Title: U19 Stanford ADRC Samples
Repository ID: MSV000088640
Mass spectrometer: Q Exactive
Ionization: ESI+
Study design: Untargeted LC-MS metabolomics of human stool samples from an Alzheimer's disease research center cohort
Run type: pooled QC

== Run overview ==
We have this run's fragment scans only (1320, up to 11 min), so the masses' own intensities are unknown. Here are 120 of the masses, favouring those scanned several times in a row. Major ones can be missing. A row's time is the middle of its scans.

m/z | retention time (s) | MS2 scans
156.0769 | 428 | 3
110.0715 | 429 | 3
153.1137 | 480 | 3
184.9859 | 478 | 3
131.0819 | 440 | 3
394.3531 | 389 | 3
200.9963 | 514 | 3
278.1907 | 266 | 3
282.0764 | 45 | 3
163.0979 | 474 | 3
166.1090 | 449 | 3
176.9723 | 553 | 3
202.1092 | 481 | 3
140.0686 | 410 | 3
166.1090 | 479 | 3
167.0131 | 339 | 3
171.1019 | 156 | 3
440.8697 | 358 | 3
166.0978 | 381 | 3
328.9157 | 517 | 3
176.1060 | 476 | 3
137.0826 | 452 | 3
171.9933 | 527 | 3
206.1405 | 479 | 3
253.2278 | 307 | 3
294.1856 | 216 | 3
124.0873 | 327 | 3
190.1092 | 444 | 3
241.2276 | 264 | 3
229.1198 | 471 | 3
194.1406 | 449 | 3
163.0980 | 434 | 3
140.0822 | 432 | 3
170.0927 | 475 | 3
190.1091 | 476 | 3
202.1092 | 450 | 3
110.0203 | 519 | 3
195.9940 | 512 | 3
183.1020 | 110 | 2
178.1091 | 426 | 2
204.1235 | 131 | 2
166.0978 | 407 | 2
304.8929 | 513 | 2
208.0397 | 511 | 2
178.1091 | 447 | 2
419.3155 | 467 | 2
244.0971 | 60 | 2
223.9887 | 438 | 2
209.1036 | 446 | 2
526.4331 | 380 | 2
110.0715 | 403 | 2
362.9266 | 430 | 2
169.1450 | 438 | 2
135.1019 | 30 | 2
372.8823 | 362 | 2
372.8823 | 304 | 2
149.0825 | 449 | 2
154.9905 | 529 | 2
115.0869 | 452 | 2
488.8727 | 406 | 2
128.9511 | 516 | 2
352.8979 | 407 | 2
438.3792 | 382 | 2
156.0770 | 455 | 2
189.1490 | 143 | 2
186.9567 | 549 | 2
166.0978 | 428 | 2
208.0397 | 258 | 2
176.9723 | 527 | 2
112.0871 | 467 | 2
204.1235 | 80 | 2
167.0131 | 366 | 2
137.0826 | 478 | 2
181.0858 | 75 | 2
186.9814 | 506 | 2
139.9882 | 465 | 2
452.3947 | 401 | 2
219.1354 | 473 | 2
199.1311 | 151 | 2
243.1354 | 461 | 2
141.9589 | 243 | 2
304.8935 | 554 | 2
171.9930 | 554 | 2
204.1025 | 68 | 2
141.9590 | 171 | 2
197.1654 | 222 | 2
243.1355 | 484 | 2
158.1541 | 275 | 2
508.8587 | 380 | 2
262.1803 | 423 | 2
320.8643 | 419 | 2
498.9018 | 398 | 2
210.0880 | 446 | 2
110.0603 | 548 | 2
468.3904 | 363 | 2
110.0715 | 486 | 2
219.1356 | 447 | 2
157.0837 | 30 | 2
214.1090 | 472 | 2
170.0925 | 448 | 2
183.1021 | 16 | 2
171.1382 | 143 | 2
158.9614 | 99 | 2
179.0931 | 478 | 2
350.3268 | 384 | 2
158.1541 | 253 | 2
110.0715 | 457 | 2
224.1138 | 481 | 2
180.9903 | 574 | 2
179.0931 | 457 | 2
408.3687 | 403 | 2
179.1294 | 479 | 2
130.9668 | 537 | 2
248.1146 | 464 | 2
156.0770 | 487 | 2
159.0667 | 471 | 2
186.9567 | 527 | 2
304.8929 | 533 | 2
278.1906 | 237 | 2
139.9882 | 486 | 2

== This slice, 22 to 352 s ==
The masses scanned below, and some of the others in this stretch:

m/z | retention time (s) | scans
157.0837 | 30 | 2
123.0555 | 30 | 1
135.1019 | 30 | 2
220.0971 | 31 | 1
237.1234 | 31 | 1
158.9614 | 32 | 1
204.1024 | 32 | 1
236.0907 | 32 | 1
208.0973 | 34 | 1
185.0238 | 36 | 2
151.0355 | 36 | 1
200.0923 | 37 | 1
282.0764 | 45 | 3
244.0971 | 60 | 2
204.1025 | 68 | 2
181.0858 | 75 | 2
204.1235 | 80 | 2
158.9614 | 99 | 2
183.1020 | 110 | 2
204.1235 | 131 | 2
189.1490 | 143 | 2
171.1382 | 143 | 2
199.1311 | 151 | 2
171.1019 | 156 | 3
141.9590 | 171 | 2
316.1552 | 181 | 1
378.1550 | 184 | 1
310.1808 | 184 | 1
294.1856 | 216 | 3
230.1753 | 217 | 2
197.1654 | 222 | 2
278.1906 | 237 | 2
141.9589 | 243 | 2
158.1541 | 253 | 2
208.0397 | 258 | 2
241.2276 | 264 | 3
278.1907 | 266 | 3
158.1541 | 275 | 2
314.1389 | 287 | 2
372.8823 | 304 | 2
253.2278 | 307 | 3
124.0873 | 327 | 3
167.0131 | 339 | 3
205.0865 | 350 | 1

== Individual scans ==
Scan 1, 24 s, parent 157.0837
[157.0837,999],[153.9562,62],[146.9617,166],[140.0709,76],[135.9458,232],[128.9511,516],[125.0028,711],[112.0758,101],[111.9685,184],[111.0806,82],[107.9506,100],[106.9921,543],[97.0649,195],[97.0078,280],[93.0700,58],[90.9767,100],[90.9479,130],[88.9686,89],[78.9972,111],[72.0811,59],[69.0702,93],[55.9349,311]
Best ion formula, uncertain: C6H14NaO3+. This scan alone may not settle the call. Much of the strong signal is not assigned to this ion.

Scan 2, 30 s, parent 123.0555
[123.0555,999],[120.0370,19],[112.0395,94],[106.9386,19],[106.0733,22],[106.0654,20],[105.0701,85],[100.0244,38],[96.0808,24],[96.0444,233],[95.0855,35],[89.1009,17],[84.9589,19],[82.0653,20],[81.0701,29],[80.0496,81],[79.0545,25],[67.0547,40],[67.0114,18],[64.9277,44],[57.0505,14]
Likely formula C6H6N2O ([M+H]+, ion C6H7N2O+).

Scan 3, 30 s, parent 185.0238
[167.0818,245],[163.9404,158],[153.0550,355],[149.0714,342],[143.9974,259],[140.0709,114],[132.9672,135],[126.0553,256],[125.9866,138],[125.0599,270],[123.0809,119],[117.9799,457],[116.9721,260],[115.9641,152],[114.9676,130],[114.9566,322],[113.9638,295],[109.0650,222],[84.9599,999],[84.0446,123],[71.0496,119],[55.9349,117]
No annotation.

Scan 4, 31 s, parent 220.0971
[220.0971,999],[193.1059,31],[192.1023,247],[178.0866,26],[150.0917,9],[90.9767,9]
Best ion formula, uncertain: C12H14NO3+.
Peak formulas, by exact mass:
m/z 178.0866 C10H12NO2+ (loss of C2H2O)
m/z 192.1023 C11H14NO2+ (loss of CO)
m/z 220.0971 precursor

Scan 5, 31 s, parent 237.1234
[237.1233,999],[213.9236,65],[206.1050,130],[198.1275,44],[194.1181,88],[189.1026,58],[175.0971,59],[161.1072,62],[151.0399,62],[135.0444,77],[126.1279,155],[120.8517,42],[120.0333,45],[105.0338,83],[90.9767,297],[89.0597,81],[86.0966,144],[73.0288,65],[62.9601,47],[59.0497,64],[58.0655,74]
Likely formula C12H16N2O3 ([M+H]+, ion C12H17N2O3+). This scan alone may not settle the call.
Peak formulas, by exact mass:
m/z 58.0655 C3H8N+
m/z 59.0497 C3H7O+
m/z 73.0288 C3H5O2+
m/z 86.0966 C5H12N+
m/z 105.0338 C7H5O+
m/z 135.0444 C8H7O2+
m/z 151.0399 C8H7O3+ (loss of C4H10N2)
m/z 161.1072 C10H13N2+ (loss of C2H4O3)
m/z 189.1026 C11H13N2O+ (loss of CH4O2)
m/z 194.1181 C11H16NO2+ (loss of HNCO)
m/z 206.1050 C11H14N2O2+•
m/z 237.1233 precursor

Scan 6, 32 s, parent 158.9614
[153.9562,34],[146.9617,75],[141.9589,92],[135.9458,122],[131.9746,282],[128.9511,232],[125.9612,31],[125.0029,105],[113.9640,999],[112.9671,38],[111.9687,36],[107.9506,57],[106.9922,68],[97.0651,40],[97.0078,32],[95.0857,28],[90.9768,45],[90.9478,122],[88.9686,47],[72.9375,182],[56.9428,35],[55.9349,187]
Likely salt cluster ion.

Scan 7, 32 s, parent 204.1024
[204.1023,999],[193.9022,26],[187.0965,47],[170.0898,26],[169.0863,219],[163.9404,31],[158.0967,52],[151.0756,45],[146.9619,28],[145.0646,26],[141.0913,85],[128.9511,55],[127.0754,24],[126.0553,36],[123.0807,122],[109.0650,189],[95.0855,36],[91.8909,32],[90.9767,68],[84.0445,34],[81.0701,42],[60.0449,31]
Best ion formula, uncertain: C12H14NO2+. This scan alone may not settle the call.
Peak formulas, by exact mass:
m/z 60.0449 C2H6NO+
m/z 81.0701 C6H9+
m/z 84.0445 C4H6NO+
m/z 95.0855 C7H11+
m/z 109.0650 C7H9O+ (loss of C5H5NO)
m/z 123.0807 C8H11O+ (loss of C4H3NO)
m/z 126.0553 C6H8NO2+ (loss of C6H6)
m/z 127.0754 C7H11O2+ (loss of C5H3N)
m/z 145.0646 C10H9O+ (loss of C2H5NO)
m/z 151.0756 C9H11O2+ (loss of C3H3N)
m/z 158.0967 C11H12N+ (loss of CH2O2)
m/z 204.1023 precursor

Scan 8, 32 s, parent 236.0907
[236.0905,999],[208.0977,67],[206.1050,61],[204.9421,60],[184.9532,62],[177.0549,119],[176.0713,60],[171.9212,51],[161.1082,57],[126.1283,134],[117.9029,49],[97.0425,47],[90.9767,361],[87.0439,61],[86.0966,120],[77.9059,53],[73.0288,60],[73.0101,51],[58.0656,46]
Fragments with one fitting formula: 87.0439 C4H7O2+, 86.0966 C5H12N+, 73.0288 C3H5O2+, 58.0656 C3H8N+. Possible markers: 86.0966 (leucine or isoleucine immonium).

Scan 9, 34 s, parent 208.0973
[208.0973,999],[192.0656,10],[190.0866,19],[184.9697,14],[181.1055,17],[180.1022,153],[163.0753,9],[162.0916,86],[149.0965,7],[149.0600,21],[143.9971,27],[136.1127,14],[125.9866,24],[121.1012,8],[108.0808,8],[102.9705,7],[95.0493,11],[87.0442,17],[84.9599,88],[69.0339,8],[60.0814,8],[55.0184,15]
The ion is C11H14NO3+. This scan alone may not settle the call.
Peak formulas, by exact mass:
m/z 55.0184 C3H3O+
m/z 60.0814 C3H10N+
m/z 69.0339 C4H5O+
m/z 87.0442 C4H7O2+
m/z 95.0493 C6H7O+
m/z 108.0808 C7H10N+
m/z 121.1012 C9H13+ (loss of C2HNO3)
m/z 136.1127 C9H14N+ (loss of C2O3)
m/z 149.0600 C9H9O2+ (loss of C2H5NO)
m/z 149.0965 C10H13O+ (loss of CHNO2)
m/z 162.0916 C10H12NO+ (loss of CH2O2)
m/z 163.0753 C10H11O2+ (loss of CH3NO)
m/z 180.1022 C10H14NO2+ (loss of CO)
m/z 190.0866 C11H12NO2+ (loss of H2O)
m/z 192.0656 C10H10NO3+ (loss of CH4)
m/z 208.0973 precursor

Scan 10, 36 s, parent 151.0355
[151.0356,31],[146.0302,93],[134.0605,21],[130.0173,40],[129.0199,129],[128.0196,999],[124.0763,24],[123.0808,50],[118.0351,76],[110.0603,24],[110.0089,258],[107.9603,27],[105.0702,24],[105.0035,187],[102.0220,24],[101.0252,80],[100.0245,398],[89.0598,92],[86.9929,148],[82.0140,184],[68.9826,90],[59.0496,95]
Likely magnesium adduct ion: MgC5H7N2O2+.

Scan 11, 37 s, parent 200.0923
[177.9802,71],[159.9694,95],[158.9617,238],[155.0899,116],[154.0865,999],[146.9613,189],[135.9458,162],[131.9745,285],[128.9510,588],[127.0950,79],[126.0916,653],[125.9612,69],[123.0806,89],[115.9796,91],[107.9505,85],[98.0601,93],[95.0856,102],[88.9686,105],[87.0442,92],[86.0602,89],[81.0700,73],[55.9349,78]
Likely formula C9H13NO4 ([M+H]+, ion C9H14NO4+).
Ranked candidates for C9H13NO4 [M+H]+:
12% 4-(2,6-dioxopiperidin-1-yl)butanoic acid, O=C(O)CCCN1C(=O)CCCC1=O
88% none of these
Peak formulas, by exact mass:
m/z 81.0700 C6H9+
m/z 86.0602 C4H8NO+
m/z 87.0442 C4H7O2+
m/z 95.0856 C7H11+
m/z 98.0601 C5H8NO+
m/z 123.0806 C8H11O+ (loss of CH3NO3)
m/z 126.0916 C7H12NO+ (loss of C2H2O3)
m/z 154.0865 C8H12NO2+ (loss of CH2O2)

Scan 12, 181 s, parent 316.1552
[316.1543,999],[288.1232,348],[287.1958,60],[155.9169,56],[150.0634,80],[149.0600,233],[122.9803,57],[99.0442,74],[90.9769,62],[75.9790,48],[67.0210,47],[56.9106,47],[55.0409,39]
Mass differences fit C2H4 to 288.1232. Formula candidates: C18H22NO4+, score 0.78. Under C18H22NO4+: fragment formulas: 288.1232 C16H18NO4+, 149.0600 C9H9O2+, 99.0442 C5H7O2+.

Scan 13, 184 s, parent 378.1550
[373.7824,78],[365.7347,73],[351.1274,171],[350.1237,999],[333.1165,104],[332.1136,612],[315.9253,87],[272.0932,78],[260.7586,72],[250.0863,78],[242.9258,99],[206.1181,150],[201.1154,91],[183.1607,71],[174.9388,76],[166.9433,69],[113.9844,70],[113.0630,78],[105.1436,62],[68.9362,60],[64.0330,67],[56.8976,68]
Best ion formula, uncertain: C19H24NO7+.
Peak formulas, by exact mass:
m/z 206.1181 C12H16NO2+
m/z 250.0863 C16H12NO2+
m/z 332.1136 C17H18NO6+ (loss of C2H6O)
m/z 350.1237 C17H20NO7+ (loss of C2H4)

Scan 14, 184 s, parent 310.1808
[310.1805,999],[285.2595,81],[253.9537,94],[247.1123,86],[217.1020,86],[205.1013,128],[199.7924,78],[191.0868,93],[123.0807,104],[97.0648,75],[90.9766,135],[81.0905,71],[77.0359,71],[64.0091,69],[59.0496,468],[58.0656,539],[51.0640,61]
Best ion formula, uncertain: C20H24NO2+.
Peak formulas, by exact mass:
m/z 58.0656 C3H8N+
m/z 59.0496 C3H7O+
m/z 97.0648 C6H9O+
m/z 123.0807 C8H11O+
m/z 191.0868 C15H11+
m/z 205.1013 C16H13+
m/z 217.1020 C17H13+
m/z 247.1123 C18H15O+
m/z 310.1805 precursor

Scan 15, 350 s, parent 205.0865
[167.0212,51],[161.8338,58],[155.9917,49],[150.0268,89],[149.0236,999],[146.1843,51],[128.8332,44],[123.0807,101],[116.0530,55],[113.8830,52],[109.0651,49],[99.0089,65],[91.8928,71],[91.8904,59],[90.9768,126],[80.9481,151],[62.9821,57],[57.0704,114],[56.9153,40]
The ion is C12H13O3+. This scan alone may not settle the call.
Peak formulas, by exact mass:
m/z 57.0704 C4H9+
m/z 109.0651 C7H9O+ (loss of C5H4O2)
m/z 123.0807 C8H11O+ (loss of C4H2O2)
m/z 149.0236 C8H5O3+ (loss of C4H8)

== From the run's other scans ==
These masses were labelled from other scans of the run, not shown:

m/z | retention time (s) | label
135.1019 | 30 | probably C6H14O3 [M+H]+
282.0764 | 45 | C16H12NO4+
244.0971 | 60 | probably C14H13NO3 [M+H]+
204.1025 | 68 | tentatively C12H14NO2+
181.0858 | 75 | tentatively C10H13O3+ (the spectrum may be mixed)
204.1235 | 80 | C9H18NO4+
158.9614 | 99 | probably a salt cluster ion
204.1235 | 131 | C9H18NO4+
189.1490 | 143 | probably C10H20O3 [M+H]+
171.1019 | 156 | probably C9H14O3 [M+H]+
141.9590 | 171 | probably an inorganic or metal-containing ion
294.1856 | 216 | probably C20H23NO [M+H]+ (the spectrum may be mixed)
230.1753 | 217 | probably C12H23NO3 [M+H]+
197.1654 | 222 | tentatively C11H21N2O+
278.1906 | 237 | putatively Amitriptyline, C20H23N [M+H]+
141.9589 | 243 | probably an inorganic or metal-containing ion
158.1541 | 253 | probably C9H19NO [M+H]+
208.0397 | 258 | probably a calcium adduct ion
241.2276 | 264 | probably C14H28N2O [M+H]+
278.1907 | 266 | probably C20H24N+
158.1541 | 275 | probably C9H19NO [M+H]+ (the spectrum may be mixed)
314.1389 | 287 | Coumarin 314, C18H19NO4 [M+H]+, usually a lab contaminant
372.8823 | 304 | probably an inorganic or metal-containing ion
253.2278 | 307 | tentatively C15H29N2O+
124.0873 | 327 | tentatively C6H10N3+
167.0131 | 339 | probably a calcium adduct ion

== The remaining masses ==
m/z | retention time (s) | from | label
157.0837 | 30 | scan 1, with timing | probably [M+Na]+ of the molecule that gives 135.1019 (C6H14O3)
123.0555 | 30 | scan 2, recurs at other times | probably C6H6N2O [M+H]+ (perhaps background, or a peak's tail)
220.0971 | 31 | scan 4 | tentatively C12H14NO3+
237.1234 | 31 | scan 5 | probably C12H16N2O3 [M+H]+
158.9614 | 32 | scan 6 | probably a salt cluster ion
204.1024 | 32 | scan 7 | tentatively C12H14NO2+
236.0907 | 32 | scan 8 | unlabelled
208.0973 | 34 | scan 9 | probably C11H14NO3+
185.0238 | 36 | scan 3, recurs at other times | unlabelled (perhaps background, or a peak's tail)
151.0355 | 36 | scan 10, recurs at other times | probably a magnesium adduct ion (perhaps background, or a peak's tail)
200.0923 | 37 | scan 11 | probably C9H13NO4 [M+H]+
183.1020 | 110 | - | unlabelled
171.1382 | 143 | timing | probably [M+H-H2O]+ of the molecule that gives 189.1490 (C10H20O3)
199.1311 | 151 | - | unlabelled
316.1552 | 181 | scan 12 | unlabelled
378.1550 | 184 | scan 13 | tentatively C19H24NO7+
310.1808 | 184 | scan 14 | tentatively C20H24NO2+
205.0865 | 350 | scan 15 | probably C12H13O3+

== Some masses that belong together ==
- At 30 s, 2 masses probably come from one molecule, C6H14O3: 135.1019 [M+H]+ and 157.0837 [M+Na]+.
- At 143 s, 2 masses probably come from one molecule, C10H20O3: 189.1490 [M+H]+ and 171.1382 [M+H-H2O]+.